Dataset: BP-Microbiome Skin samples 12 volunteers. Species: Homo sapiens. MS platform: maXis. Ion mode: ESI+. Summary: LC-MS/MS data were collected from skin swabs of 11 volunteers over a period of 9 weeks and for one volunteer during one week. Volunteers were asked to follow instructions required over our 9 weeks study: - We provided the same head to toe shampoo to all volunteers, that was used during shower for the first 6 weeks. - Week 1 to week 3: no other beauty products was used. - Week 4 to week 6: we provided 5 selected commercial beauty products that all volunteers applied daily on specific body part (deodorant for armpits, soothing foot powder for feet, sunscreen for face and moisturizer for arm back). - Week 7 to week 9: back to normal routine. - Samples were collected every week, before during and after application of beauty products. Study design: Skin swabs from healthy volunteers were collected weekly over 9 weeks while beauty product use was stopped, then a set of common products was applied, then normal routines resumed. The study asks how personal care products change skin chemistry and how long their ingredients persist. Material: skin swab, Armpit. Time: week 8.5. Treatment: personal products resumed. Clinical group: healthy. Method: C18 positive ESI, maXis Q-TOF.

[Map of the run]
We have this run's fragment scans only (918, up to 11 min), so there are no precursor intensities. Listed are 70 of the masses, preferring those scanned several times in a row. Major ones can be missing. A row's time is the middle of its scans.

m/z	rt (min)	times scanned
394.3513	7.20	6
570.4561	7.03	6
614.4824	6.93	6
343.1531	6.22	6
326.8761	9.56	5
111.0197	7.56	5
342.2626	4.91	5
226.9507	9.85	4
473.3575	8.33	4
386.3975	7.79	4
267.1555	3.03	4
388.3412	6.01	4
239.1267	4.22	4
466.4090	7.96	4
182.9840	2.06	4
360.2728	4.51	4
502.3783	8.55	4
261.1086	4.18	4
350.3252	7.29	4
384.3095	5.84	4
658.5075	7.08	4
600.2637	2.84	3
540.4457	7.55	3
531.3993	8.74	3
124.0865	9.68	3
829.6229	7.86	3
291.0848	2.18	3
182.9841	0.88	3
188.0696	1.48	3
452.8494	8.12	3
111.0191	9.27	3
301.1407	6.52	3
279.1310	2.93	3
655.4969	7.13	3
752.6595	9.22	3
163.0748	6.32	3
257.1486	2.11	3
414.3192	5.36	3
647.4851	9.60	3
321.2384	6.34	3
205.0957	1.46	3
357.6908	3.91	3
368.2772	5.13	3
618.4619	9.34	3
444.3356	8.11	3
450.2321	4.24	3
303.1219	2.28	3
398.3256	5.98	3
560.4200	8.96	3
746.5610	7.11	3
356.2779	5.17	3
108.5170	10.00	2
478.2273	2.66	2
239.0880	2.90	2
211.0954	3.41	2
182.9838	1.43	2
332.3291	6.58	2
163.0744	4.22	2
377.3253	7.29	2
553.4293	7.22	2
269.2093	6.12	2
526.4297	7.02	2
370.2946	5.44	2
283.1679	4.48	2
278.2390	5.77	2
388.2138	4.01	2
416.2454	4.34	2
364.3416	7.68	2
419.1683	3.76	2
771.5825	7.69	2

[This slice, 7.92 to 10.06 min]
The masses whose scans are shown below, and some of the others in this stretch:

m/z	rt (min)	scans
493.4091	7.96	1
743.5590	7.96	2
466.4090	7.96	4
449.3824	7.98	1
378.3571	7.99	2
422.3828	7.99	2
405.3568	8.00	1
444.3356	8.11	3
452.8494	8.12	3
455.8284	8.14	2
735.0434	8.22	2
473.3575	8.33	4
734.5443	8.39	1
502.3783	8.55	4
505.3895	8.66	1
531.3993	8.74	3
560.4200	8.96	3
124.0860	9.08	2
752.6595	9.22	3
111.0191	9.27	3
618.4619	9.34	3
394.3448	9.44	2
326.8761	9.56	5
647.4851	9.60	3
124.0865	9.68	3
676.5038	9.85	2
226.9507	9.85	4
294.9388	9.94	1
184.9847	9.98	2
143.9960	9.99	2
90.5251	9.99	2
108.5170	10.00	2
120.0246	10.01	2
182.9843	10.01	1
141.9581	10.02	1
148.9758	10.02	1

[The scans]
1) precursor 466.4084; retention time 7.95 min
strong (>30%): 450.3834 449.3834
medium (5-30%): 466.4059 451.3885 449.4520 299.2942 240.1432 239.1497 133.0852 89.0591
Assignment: [M+NH4]+ of C25H52O6; a weak lead is CCCCCCCCCCCCCCCOCCOCCOCCOCCOCCO or something close to it. Likely class: Organooxygen compounds.
Peaks:
- 239.1497 = C10H23O6+
- 240.1432 = C9H22NO6+
- 449.3834 = C25H53O6+ (loss of NH3)
- 466.4059 = precursor

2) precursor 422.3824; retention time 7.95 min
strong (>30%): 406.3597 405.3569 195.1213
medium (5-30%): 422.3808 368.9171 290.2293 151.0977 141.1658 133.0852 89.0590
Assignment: Best ion formula, uncertain: C23H52NO5+. A better scan would help confirm this.
Peaks:
- 151.0977 = C6H15O4+
- 195.1213 = C8H19O5+
- 405.3569 = C23H49O5+ (loss of NH3)
- 422.3808 = precursor
Possible structures for C23H48O5 [M+NH4]+ (probability):
- 2-[2-[2-(2-pentadecoxyethoxy)ethoxy]ethoxy]ethanol, CCCCCCCCCCCCCCCOCCOCCOCCOCCO 24%
- something else 76%

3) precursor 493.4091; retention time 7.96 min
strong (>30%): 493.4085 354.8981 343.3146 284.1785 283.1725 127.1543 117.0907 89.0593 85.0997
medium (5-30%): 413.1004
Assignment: Ion formula C27H57O7+; adduct and structure open. A better scan would help confirm this. Much of the strong signal is not assigned to this ion.

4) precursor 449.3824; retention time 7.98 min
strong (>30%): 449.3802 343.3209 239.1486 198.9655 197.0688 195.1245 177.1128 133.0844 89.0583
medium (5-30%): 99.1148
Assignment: Comes out with scan 1, and together they fit one molecule, C25H52O6, as [M+NH4]+ there and [M+H]+ here. So this ion is probably C25H53O6+.

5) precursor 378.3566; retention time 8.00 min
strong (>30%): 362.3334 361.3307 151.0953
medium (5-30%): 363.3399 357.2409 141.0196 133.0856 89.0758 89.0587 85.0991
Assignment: [M+NH4]+ of C21H44O4; a weak lead is 2-[2-(2-pentadecoxyethoxy)ethoxy]ethanol, CCCCCCCCCCCCCCCOCCOCCOCCO or something close to it. Likely class: Organooxygen compounds.
Peaks:
- 151.0953 = C6H15O4+
- 361.3307 = C21H45O4+ (loss of NH3)

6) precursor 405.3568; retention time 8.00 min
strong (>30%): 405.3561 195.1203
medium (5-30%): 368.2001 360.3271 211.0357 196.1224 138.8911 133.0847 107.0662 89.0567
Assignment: Best ion formula, uncertain: C23H49O5+. A better scan would help confirm this. Much of the strong signal is not assigned to this ion.

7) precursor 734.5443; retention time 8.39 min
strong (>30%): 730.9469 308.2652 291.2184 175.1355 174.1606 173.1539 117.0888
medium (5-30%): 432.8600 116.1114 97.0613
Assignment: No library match. No confident formula. Fragments with one fitting formula: 174.1606 C8H20N3O+.

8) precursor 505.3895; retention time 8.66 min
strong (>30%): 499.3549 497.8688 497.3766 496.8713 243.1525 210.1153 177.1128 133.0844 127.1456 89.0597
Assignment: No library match. No confident formula. Fragments with one fitting formula: 89.0597 C4H9O2+.

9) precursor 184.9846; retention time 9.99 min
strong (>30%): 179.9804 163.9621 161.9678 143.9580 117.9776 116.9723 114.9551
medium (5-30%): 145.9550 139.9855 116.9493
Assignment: Reads as inorganic or metal-containing ion. A better scan would help confirm this.

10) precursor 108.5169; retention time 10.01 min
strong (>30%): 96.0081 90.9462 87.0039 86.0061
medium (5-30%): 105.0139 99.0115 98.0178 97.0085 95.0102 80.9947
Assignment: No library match. No confident formula.

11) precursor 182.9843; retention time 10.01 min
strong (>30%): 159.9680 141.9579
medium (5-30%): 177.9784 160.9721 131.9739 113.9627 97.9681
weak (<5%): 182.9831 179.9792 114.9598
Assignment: Reads as inorganic or metal-containing ion.

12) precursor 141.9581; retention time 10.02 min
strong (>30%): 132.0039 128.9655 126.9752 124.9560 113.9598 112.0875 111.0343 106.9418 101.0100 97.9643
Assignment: Reads as inorganic or metal-containing ion. A better scan would help confirm this.

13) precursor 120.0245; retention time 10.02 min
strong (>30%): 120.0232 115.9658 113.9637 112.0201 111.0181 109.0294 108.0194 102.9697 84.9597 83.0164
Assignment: Reads as inorganic or metal-containing ion.

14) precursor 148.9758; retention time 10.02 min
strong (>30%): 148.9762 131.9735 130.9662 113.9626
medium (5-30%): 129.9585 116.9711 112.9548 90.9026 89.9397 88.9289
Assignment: Reads as inorganic or metal-containing ion.

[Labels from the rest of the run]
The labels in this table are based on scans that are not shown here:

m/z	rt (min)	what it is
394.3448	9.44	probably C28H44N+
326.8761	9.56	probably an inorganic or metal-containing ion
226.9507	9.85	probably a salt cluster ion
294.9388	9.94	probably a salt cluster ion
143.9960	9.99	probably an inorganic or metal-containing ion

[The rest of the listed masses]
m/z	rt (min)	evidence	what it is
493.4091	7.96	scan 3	probably C27H57O7+ (the spectrum may be mixed)
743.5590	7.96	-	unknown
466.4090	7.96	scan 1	tentatively CCCCCCCCCCCCCCCOCCOCCOCCOCCOCCO or an isomer, C25H52O6 [M+NH4]+, usually a lab contaminant
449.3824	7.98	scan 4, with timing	probably [M+H]+ of the molecule that gives 466.4090 (tentatively CCCCCCCCCCCCCCCOCCOCCOCCOCCOCCO or an isomer), usually a lab contaminant
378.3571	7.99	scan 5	tentatively 2-[2-(2-pentadecoxyethoxy)ethoxy]ethanol or an isomer, C21H44O4 [M+NH4]+, usually a lab contaminant
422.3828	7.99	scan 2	tentatively C23H52NO5+
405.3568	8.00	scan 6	tentatively C23H49O5+ (the spectrum may be mixed)
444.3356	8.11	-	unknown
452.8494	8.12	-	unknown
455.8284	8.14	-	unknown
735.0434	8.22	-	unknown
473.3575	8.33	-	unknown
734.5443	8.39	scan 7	unknown
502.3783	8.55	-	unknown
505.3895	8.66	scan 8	unknown
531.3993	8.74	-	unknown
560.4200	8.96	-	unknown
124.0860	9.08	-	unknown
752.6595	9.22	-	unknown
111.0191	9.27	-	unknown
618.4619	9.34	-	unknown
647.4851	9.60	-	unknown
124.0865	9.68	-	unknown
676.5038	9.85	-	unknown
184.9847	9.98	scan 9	probably an inorganic or metal-containing ion
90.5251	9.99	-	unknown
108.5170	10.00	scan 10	unknown
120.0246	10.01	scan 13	probably an inorganic or metal-containing ion
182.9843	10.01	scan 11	probably an inorganic or metal-containing ion
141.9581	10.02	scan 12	probably an inorganic or metal-containing ion
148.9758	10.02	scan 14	probably an inorganic or metal-containing ion

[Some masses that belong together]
- At 7.96 min, 2 masses probably come from one molecule, tentatively CCCCCCCCCCCCCCCOCCOCCOCCOCCOCCO or an isomer (C25H52O6), usually a lab contaminant: 466.4090 [M+NH4]+ and 449.3824 [M+H]+.